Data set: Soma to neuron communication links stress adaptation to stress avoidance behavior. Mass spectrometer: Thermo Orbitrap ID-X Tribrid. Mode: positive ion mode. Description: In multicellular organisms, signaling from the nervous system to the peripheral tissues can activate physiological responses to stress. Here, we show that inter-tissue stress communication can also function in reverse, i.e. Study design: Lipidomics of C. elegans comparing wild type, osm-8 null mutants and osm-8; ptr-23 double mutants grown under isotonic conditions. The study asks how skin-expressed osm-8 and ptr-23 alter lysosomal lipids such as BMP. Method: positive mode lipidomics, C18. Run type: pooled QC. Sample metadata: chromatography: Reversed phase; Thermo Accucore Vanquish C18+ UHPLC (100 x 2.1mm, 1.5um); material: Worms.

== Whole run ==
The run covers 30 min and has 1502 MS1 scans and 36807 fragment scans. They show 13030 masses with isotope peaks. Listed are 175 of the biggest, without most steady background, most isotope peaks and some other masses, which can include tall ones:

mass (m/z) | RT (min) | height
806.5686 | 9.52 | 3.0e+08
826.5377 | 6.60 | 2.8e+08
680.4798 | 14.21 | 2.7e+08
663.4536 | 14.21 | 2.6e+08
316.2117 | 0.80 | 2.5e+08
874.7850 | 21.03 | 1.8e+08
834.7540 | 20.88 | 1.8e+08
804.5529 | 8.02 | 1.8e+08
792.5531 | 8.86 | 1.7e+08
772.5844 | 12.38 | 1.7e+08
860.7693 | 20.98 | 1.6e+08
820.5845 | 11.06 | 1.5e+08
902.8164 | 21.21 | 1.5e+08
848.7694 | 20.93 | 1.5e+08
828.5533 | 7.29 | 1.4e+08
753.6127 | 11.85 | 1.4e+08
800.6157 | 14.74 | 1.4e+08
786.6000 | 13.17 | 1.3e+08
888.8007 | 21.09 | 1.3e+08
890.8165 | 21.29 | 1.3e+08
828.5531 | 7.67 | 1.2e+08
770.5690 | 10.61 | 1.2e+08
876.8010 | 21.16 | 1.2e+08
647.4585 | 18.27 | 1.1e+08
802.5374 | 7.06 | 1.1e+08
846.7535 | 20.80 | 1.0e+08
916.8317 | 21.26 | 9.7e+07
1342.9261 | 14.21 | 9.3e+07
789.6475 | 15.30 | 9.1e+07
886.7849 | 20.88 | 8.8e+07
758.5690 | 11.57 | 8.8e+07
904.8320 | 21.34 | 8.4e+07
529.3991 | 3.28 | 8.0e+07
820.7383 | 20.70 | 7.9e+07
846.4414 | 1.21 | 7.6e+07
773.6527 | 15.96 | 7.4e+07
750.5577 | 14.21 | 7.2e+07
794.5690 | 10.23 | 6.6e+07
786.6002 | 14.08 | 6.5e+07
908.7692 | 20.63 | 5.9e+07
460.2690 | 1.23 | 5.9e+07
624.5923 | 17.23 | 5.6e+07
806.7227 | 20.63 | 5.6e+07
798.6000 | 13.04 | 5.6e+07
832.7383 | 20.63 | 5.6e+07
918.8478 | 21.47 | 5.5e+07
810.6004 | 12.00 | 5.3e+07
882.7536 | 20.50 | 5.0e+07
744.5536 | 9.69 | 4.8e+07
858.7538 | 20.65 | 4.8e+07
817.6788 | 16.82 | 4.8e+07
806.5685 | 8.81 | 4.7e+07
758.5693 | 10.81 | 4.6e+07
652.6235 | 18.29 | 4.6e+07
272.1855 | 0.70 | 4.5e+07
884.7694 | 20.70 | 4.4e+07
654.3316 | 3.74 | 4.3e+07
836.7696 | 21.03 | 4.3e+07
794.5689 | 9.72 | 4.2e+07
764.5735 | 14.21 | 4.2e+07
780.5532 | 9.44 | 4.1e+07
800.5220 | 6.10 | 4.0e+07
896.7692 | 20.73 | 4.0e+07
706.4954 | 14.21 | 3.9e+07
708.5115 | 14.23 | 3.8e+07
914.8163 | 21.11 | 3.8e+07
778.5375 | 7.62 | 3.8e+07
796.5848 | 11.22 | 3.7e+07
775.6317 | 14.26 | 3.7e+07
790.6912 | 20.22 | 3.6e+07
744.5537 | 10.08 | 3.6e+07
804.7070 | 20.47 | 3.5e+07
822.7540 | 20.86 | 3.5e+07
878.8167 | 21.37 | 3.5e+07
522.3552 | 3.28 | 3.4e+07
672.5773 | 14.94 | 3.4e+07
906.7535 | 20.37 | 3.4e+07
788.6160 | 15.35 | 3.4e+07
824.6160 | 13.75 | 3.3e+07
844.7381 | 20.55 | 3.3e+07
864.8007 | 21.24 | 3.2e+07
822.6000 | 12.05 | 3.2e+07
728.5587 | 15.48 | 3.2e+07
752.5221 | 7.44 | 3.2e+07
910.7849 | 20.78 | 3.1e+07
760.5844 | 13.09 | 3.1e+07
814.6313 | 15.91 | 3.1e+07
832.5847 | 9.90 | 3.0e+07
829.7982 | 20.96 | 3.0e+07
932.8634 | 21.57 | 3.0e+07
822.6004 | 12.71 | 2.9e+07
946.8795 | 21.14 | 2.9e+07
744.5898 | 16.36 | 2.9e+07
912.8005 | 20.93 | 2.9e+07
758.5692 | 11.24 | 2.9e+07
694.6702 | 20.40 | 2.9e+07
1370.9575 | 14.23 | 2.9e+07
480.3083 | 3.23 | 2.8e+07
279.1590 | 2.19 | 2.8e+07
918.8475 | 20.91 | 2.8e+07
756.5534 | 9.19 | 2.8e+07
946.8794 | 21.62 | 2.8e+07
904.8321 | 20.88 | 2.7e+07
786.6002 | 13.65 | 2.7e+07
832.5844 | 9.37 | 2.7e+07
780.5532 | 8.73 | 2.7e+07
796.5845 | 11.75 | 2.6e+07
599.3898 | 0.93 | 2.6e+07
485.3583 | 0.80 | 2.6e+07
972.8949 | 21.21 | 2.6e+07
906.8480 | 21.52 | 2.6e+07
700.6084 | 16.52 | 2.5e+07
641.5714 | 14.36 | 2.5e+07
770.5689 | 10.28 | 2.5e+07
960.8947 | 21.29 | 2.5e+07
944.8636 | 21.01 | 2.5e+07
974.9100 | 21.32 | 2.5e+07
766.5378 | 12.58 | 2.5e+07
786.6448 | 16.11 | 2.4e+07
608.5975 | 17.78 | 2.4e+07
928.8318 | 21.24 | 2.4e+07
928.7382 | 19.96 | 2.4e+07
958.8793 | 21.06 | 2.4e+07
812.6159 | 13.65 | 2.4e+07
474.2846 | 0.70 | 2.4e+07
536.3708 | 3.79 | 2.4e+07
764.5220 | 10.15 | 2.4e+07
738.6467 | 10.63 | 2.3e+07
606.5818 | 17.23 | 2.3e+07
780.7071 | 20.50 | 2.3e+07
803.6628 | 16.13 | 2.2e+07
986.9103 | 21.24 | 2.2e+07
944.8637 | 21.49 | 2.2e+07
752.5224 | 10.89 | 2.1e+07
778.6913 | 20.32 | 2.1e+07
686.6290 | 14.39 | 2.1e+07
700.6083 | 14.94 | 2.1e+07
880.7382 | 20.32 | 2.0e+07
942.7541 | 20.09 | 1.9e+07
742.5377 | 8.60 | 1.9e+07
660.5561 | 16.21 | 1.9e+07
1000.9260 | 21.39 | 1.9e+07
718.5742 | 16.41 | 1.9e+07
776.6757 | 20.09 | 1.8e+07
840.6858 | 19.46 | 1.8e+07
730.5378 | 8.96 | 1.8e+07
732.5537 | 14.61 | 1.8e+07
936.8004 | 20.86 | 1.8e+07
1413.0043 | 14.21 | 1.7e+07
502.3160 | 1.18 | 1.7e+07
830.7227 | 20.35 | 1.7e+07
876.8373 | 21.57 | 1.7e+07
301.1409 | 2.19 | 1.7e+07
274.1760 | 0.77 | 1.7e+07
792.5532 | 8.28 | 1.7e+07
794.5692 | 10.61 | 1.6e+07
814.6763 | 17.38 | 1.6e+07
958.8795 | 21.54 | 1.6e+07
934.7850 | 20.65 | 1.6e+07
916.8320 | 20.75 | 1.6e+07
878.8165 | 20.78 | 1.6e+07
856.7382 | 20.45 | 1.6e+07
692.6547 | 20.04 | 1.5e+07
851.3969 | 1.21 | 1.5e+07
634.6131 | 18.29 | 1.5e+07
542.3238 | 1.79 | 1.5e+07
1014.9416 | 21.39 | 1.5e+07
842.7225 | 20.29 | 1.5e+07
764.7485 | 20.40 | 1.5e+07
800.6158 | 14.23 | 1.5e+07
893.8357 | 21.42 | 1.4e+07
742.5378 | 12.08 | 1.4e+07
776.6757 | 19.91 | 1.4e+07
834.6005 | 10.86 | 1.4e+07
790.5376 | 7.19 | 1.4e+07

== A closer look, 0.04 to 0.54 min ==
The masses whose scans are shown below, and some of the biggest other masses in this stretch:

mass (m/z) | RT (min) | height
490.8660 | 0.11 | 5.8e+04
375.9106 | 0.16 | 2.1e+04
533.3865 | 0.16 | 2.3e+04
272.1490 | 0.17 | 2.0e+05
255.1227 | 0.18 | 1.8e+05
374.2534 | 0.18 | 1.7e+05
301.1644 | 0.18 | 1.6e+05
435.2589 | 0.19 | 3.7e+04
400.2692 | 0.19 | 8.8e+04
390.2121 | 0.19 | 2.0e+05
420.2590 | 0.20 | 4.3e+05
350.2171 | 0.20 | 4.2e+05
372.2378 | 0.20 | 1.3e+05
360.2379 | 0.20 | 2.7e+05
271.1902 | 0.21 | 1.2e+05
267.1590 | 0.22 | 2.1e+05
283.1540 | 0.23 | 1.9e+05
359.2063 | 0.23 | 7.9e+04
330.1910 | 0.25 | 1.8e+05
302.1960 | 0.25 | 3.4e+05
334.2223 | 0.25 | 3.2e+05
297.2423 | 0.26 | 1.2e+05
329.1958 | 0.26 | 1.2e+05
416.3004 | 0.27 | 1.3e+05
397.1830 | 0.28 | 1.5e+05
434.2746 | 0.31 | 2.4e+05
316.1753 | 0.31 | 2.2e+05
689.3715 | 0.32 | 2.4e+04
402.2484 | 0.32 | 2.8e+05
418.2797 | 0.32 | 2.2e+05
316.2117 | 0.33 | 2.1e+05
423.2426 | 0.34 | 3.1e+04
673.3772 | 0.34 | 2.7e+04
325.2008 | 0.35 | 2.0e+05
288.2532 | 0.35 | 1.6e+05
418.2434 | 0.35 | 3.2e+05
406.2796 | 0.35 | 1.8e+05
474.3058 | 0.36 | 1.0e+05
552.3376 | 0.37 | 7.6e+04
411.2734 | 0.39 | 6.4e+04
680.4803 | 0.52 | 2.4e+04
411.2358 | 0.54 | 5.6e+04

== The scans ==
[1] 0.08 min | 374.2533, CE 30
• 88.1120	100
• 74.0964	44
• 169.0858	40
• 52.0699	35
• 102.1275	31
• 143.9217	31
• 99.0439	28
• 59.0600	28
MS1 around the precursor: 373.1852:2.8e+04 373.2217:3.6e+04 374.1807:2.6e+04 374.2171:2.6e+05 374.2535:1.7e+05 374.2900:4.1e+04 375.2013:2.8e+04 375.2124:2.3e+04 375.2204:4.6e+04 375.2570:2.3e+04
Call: Best ion formula, uncertain: C19H36NO6+. A better scan would help confirm this. The spectrum may be mixed.
Fragment ions: 74.0964 C4H12N+; 88.1120 C5H14N+; 99.0439 C5H7O2+; 102.1275 C6H16N+; 169.0858 C9H13O3+

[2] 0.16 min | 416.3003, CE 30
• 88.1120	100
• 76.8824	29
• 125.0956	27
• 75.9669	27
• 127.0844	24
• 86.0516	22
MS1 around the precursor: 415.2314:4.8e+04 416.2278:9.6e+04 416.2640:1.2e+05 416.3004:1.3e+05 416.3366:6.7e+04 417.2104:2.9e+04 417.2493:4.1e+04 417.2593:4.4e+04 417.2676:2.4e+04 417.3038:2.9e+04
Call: Formula candidates: C22H42NO6+ 0.55. Assuming C22H42NO6+: fragment formulas: 125.0956 C8H13O+, 88.1120 C5H14N+. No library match. The spectrum may be mixed.

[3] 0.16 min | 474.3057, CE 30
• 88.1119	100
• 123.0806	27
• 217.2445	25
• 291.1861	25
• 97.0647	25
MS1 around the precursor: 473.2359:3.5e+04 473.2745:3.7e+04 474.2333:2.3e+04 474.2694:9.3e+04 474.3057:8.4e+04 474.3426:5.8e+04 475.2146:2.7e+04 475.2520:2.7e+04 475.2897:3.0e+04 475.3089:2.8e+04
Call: By mass alone: 123.0806 C8H11O+, 97.0647 C6H9O+, 88.1119 C5H14N+. Formula: undetermined. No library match. The spectrum may be mixed.

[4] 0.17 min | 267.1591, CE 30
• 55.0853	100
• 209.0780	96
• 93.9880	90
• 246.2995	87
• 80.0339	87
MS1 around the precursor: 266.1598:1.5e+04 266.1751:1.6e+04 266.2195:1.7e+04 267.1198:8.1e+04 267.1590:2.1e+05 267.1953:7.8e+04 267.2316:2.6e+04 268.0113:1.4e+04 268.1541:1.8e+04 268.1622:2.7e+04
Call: Best ion formula, uncertain: C15H23O4+. A better scan would help confirm this. Some main peaks are unassigned, so the spectrum may be mixed.

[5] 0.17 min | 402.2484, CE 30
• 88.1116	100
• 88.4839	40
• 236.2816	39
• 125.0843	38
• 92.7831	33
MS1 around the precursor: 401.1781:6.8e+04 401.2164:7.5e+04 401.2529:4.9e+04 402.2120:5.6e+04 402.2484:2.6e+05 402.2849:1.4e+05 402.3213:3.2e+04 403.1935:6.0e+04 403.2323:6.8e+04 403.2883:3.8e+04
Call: Best ion formula, uncertain: C20H36NO7+. Another ion of the same compound would help confirm this.
Fragment ions: 88.1116 C5H14N+

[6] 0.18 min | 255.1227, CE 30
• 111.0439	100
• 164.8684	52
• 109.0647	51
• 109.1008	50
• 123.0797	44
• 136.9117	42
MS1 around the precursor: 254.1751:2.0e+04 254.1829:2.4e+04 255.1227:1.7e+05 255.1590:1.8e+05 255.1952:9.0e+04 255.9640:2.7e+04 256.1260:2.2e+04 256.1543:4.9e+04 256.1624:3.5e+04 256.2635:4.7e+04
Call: Best ion formula, uncertain: C13H19O5+. The spectrum may be mixed.
Fragment ions: 109.0647 C7H9O+ (C6H10O4 lost); 109.1008 C8H13+ (C5H6O5 lost); 111.0439 C6H7O2+ (C7H12O3 lost); 123.0797 C8H11O+ (C5H8O4 lost)

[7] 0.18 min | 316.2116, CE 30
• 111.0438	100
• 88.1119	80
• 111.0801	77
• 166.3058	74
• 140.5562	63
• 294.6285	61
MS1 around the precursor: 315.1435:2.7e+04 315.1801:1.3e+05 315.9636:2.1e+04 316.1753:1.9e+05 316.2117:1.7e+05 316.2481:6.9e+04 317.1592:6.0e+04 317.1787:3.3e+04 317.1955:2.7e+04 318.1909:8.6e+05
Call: The ion is C16H30NO5+. The spectrum may be mixed.
Fragment ions: 88.1119 C5H14N+; 111.0438 C6H7O2+; 111.0801 C7H11O+

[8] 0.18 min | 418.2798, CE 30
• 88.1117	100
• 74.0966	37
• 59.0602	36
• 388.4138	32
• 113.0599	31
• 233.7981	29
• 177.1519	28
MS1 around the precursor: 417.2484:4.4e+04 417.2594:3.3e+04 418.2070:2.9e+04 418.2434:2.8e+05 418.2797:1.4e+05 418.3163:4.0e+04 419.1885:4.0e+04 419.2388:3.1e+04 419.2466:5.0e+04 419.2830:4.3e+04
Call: Best ion formula, uncertain: C21H40NO7+. A better scan would help confirm this. The spectrum may be mixed.
Fragment ions: 74.0966 C4H12N+; 88.1117 C5H14N+; 113.0599 C6H9O2+; 177.1519 C12H19N+•

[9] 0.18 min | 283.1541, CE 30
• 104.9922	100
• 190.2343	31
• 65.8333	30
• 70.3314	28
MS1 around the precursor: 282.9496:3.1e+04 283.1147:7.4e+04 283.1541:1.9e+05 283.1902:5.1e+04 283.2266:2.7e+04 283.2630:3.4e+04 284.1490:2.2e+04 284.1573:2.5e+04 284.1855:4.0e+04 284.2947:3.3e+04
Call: Best ion formula, uncertain: C15H23O5+. Another ion of the same compound would help confirm this. Some main peaks are unassigned, so the spectrum may be mixed. The spectrum may be mixed.

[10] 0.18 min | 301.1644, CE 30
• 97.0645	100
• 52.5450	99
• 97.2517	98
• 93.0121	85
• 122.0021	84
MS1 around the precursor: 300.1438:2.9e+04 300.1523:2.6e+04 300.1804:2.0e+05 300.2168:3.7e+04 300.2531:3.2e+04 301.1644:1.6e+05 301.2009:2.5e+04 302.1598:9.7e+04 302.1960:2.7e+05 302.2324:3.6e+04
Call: Best ion formula, uncertain: C15H25O6+. A better scan would help confirm this. Some main peaks are unassigned, so the spectrum may be mixed.

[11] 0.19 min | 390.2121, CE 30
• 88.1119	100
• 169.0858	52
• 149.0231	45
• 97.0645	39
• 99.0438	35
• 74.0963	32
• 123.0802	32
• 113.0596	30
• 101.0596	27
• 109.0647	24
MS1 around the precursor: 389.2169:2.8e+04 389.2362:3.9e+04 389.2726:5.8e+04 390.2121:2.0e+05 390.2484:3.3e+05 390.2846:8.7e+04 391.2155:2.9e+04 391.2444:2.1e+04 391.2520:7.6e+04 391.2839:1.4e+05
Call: Best ion formula, uncertain: C18H32NO8+. The spectrum may be mixed.
Fragment ions: 97.0645 C6H9O+; 99.0438 C5H7O2+; 101.0596 C5H9O2+; 109.0647 C7H9O+; 113.0596 C6H9O2+; 123.0802 C8H11O+; 149.0231 C8H5O3+; 169.0858 C9H13O3+

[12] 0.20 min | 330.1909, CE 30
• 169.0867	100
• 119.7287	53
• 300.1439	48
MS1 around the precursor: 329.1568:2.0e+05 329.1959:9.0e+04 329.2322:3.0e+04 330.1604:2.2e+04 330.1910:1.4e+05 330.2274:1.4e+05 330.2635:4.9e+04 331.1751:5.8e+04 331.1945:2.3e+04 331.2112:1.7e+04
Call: Best ion formula, uncertain: C16H28NO6+. A better scan would help confirm this. The spectrum may be mixed.

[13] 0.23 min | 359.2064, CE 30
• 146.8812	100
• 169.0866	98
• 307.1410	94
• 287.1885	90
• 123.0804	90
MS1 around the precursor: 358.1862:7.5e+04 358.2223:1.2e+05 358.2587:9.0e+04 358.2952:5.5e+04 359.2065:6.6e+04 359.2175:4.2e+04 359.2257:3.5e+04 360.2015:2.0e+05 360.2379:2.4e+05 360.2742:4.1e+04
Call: Best ion formula, uncertain: C18H31O7+. Another ion of the same compound would help confirm this. Some main peaks are unassigned, so the spectrum may be mixed. The spectrum may be mixed.

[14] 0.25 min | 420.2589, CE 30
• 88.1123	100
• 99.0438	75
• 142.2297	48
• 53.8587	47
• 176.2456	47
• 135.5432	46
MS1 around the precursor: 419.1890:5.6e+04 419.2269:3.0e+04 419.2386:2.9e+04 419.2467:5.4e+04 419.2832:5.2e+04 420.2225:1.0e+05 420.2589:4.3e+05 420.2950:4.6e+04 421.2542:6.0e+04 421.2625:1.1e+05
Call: Best ion formula, uncertain: C20H38NO8+. A better scan would help confirm this. Some main peaks are unassigned, so the spectrum may be mixed.

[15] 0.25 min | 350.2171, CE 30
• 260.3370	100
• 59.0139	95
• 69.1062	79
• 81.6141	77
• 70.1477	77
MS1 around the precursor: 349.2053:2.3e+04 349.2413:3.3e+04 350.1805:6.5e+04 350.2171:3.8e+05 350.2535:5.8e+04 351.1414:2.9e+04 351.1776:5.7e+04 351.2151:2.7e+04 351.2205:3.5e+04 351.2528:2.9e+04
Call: Best ion formula, uncertain: C16H32NO7+. A better scan would help confirm this. Some main peaks are unassigned, so the spectrum may be mixed.

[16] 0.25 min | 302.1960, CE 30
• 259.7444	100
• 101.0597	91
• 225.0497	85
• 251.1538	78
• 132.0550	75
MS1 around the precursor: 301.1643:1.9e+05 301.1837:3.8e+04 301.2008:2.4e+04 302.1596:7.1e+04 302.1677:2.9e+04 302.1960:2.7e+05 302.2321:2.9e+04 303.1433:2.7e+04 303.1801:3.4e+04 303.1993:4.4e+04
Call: Best ion formula, uncertain: C15H28NO5+. A better scan would help confirm this.

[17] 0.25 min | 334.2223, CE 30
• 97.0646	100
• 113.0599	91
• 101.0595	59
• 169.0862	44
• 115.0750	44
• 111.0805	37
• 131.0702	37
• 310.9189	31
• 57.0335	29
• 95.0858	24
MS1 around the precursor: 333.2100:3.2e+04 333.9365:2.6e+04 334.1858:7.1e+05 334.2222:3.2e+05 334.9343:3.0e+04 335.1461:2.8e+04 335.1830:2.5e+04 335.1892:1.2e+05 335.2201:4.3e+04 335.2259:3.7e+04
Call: C16H32NO6+; most likely C16H28O6 as [M+NH4]+. No structure assigned. The spectrum may be mixed.
Fragment ions: 57.0335 C3H5O+; 95.0858 C7H11+; 97.0646 C6H9O+; 101.0595 C5H9O2+; 111.0805 C7H11O+; 113.0599 C6H9O2+; 115.0750 C6H11O2+; 131.0702 C6H11O3+; 169.0862 C9H13O3+

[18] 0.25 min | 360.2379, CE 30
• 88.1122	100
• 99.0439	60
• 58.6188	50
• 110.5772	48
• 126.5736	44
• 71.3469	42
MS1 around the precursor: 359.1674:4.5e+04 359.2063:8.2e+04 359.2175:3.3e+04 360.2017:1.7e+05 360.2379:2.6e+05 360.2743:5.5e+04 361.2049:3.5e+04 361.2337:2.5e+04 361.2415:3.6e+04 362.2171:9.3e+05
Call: Best ion formula, uncertain: C18H34NO6+. A better scan would help confirm this. Some main peaks are unassigned, so the spectrum may be mixed. The spectrum may be mixed.

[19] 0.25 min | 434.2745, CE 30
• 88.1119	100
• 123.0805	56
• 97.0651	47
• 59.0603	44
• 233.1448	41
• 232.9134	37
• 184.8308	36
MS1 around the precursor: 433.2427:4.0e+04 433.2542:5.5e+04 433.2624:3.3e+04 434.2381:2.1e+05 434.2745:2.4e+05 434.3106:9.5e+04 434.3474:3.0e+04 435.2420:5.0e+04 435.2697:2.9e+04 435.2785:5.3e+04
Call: Best ion formula, uncertain: C21H40NO8+. A better scan would help confirm this. The spectrum may be mixed.
Fragment ions: 88.1119 C5H14N+; 97.0651 C6H9O+; 123.0805 C8H11O+

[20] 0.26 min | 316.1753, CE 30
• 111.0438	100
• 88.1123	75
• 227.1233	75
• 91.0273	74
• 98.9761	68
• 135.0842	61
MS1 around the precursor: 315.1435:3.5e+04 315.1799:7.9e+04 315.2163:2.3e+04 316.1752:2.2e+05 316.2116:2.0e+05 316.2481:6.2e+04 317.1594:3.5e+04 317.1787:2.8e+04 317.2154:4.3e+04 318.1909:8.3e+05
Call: Best ion formula, uncertain: C15H26NO6+. A better scan would help confirm this. The spectrum may be mixed.

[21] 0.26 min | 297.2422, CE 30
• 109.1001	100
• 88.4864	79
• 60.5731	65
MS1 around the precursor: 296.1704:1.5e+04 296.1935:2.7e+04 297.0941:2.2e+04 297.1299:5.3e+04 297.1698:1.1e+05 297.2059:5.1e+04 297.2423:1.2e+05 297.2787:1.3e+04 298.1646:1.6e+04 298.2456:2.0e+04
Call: The ion is C18H33O3+. A better scan would help confirm this. The spectrum may be mixed.

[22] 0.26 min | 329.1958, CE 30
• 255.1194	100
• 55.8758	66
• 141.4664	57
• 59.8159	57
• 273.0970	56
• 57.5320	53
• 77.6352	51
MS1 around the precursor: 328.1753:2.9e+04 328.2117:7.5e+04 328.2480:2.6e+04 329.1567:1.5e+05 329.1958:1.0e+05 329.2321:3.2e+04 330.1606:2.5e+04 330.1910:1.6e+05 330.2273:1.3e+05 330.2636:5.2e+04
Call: Best ion formula, uncertain: C17H29O6+. Another ion of the same compound would help confirm this. Some main peaks are unassigned, so the spectrum may be mixed. The spectrum may be mixed.

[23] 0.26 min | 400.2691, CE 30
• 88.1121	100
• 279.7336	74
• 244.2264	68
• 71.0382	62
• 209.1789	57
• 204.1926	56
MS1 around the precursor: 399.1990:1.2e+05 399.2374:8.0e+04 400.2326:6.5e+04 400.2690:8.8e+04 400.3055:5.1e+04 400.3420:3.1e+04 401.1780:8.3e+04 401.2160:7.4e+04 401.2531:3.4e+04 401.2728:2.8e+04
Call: Best ion formula, uncertain: C21H38NO6+. A better scan would help confirm this. The spectrum may be mixed.

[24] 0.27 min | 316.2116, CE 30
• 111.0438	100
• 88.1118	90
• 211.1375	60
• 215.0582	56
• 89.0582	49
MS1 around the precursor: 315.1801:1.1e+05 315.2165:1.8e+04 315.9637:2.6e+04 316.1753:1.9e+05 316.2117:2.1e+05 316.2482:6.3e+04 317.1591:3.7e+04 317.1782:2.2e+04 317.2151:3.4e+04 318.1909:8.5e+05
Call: Best ion formula, uncertain: C16H30NO5+. The spectrum may be mixed.
Fragment ions: 88.1118 C5H14N+; 111.0438 C6H7O2+

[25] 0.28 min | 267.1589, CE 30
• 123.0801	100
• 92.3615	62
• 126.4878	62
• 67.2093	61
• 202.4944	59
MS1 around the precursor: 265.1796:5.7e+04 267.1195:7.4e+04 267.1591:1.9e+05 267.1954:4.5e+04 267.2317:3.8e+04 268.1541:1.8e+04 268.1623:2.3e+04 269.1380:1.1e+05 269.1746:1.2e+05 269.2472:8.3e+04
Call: The ion is C15H23O4+. A better scan would help confirm this. Some main peaks are unassigned, so the spectrum may be mixed.

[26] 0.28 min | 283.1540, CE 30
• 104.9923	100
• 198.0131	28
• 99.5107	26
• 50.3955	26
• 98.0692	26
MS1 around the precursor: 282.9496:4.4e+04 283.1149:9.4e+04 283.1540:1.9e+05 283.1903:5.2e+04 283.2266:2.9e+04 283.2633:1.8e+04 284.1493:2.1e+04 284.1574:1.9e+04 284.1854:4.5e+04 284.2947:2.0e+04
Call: Best ion formula, uncertain: C15H23O5+. Another ion of the same compound would help confirm this. Some main peaks are unassigned, so the spectrum may be mixed. The spectrum may be mixed.

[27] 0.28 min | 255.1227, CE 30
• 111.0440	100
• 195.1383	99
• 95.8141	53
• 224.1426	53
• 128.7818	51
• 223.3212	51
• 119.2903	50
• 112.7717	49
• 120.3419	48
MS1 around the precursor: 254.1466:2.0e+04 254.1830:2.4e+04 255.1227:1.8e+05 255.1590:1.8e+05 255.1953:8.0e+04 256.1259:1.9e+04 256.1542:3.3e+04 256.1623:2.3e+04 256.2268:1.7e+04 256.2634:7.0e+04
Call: Best ion formula, uncertain: C13H19O5+. A better scan would help confirm this. Some main peaks are unassigned, so the spectrum may be mixed. The spectrum may be mixed.

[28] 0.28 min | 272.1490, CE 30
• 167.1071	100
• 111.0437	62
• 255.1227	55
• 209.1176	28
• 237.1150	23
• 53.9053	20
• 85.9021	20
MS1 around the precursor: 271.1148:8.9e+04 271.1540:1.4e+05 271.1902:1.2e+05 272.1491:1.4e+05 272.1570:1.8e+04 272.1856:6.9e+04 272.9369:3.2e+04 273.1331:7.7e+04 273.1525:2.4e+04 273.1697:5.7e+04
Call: Best ion formula, uncertain: C13H22NO5+.
Fragment ions: 111.0437 C6H7O2+ (C7H15NO3 lost); 167.1071 C10H15O2+ (C3H7NO3 lost); 209.1176 C12H17O3+ (CH5NO2 lost); 255.1227 C13H19O5+ (NH3 lost)

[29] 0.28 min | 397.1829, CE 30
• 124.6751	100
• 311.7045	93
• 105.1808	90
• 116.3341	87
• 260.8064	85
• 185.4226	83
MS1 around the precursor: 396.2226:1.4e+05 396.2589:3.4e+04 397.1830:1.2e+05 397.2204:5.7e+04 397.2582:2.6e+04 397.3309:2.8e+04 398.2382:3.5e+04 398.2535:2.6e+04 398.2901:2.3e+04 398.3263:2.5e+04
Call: Best ion formula, uncertain: C18H30NaO8+. Another ion of the same compound would help confirm this. Some main peaks are unassigned, so the spectrum may be mixed. The spectrum may be mixed.

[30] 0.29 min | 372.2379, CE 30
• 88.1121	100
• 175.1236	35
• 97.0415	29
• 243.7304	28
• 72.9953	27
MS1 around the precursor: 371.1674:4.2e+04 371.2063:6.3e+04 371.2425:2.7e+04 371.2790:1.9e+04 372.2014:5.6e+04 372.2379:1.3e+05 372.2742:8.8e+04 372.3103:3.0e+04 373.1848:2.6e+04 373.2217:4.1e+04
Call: Best ion formula, uncertain: C19H34NO6+. Another ion of the same compound would help confirm this. Some main peaks are unassigned, so the spectrum may be mixed. The spectrum may be mixed.

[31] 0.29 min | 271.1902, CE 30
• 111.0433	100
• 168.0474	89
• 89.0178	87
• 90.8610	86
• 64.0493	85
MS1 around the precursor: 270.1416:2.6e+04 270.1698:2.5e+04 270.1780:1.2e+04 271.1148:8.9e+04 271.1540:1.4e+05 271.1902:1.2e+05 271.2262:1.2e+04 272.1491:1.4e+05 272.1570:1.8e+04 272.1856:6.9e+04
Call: Best ion formula, uncertain: C15H27O4+. A better scan would help confirm this. Some main peaks are unassigned, so the spectrum may be mixed. The spectrum may be mixed.

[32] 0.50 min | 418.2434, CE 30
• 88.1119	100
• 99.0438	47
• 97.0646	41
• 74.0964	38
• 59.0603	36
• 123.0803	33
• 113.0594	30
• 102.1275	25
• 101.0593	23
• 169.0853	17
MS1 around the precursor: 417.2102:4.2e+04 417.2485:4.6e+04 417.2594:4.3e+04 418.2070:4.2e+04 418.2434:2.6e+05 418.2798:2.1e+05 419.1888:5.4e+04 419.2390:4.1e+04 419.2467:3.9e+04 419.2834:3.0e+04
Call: Best ion formula, uncertain: C20H36NO8+. A better scan would help confirm this. The spectrum may be mixed.
Fragment ions: 74.0964 C4H12N+; 88.1119 C5H14N+; 97.0646 C6H9O+; 99.0438 C5H7O2+; 101.0593 C5H9O2+; 102.1275 C6H16N+; 113.0594 C6H9O2+; 123.0803 C8H11O+; 169.0853 C9H13O3+

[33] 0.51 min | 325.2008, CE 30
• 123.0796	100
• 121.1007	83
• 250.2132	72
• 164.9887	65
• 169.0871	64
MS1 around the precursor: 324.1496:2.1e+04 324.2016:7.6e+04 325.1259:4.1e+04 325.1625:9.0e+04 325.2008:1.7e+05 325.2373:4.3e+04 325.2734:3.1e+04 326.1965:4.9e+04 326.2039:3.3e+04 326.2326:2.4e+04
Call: Best ion formula, uncertain: C18H29O5+. The spectrum may be mixed.

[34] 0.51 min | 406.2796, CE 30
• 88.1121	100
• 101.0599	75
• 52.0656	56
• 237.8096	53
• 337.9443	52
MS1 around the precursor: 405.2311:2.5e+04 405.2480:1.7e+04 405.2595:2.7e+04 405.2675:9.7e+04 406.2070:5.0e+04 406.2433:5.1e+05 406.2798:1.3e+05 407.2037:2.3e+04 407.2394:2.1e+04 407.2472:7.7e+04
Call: Best ion formula, uncertain: C20H40NO7+. A better scan would help confirm this. The spectrum may be mixed.
Fragment ions: 88.1121 C5H14N+; 101.0599 C5H9O2+

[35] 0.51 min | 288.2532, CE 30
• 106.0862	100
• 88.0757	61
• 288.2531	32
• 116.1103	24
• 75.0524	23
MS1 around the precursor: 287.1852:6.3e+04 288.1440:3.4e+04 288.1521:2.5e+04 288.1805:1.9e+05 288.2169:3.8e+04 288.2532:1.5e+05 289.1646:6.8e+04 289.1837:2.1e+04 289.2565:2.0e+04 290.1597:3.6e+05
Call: [M+H]+ of C16H33NO3; a weak lead is Lauryl diethanolamide, CCCCCCCCCCCC(=O)N(CCO)CCO or something close to it. The spectrum may be mixed.
Chance of each structure for C16H33NO3 [M+H]+: Lauryl diethanolamide, CCCCCCCCCCCC(=O)N(CCO)CCO (0.32); other (0.68)
Fragment ions: 88.0757 C4H10NO+; 106.0862 C4H12NO2+ (C12H22O lost); 288.2531 C16H34NO3+ precursor

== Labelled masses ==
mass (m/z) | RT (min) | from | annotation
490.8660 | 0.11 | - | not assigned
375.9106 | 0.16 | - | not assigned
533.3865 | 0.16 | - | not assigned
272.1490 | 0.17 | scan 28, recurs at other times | tentatively C13H22NO5+ (perhaps background, or a peak's tail)
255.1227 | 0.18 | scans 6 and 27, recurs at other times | tentatively C13H19O5+ (the spectrum may be mixed) (perhaps background, or a peak's tail)
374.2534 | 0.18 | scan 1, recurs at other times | tentatively C19H36NO6+ (the spectrum may be mixed) (perhaps background, or a peak's tail)
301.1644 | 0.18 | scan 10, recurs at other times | tentatively C15H25O6+ (the spectrum may be mixed) (perhaps background, or a peak's tail)
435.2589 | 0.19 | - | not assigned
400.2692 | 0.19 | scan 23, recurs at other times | tentatively C21H38NO6+ (the spectrum may be mixed) (perhaps background, or a peak's tail)
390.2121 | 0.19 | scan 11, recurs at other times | tentatively C18H32NO8+ (the spectrum may be mixed) (perhaps background, or a peak's tail)
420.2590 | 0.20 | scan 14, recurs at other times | tentatively C20H38NO8+ (the spectrum may be mixed) (perhaps background, or a peak's tail)
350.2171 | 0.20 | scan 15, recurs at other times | tentatively C16H32NO7+ (the spectrum may be mixed) (perhaps background, or a peak's tail)
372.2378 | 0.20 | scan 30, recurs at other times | tentatively C19H34NO6+ (the spectrum may be mixed) (perhaps background, or a peak's tail)
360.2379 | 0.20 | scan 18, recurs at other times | tentatively C18H34NO6+ (the spectrum may be mixed) (perhaps background, or a peak's tail)
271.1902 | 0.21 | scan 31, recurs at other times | tentatively C15H27O4+ (the spectrum may be mixed) (perhaps background, or a peak's tail)
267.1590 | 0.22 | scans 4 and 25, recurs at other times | tentatively C15H23O4+ (the spectrum may be mixed) (perhaps background, or a peak's tail)
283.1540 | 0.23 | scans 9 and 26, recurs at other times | tentatively C15H23O5+ (the spectrum may be mixed) (perhaps background, or a peak's tail)
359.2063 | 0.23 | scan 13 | tentatively C18H31O7+ (the spectrum may be mixed)
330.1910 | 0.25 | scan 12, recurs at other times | tentatively C16H28NO6+ (the spectrum may be mixed) (perhaps background, or a peak's tail)
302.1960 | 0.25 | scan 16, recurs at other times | tentatively C15H28NO5+ (perhaps background, or a peak's tail)
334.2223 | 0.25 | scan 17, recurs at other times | probably C16H28O6 [M+NH4]+ (the spectrum may be mixed) (perhaps background, or a peak's tail)
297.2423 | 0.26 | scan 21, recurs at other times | probably C18H33O3+ (the spectrum may be mixed) (perhaps background, or a peak's tail)
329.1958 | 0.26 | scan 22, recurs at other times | tentatively C17H29O6+ (the spectrum may be mixed) (perhaps background, or a peak's tail)
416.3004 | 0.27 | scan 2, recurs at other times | not assigned (perhaps background, or a peak's tail)
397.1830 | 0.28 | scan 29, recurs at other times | tentatively C18H30NaO8+ (the spectrum may be mixed) (perhaps background, or a peak's tail)
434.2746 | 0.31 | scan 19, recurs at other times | tentatively C21H40NO8+ (the spectrum may be mixed) (perhaps background, or a peak's tail)
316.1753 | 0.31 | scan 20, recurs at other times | tentatively C15H26NO6+ (the spectrum may be mixed) (perhaps background, or a peak's tail)
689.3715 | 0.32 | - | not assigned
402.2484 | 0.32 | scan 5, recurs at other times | tentatively C20H36NO7+ (perhaps background, or a peak's tail)
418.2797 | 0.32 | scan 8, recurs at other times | tentatively C21H40NO7+ (the spectrum may be mixed) (perhaps background, or a peak's tail)
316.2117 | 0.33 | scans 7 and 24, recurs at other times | C16H30NO5+ (the spectrum may be mixed) (perhaps background, or a peak's tail)
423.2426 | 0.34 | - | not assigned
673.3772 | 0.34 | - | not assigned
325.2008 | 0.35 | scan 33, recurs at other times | tentatively C18H29O5+ (the spectrum may be mixed) (perhaps background, or a peak's tail)
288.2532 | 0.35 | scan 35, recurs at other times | tentatively Lauryl diethanolamide or an isomer, C16H33NO3 [M+H]+ (the spectrum may be mixed), usually a lab contaminant (perhaps background, or a peak's tail)
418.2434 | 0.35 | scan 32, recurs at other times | tentatively C20H36NO8+ (the spectrum may be mixed) (perhaps background, or a peak's tail)
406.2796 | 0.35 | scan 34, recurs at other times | tentatively C20H40NO7+ (the spectrum may be mixed) (perhaps background, or a peak's tail)
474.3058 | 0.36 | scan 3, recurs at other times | not assigned (perhaps background, or a peak's tail)
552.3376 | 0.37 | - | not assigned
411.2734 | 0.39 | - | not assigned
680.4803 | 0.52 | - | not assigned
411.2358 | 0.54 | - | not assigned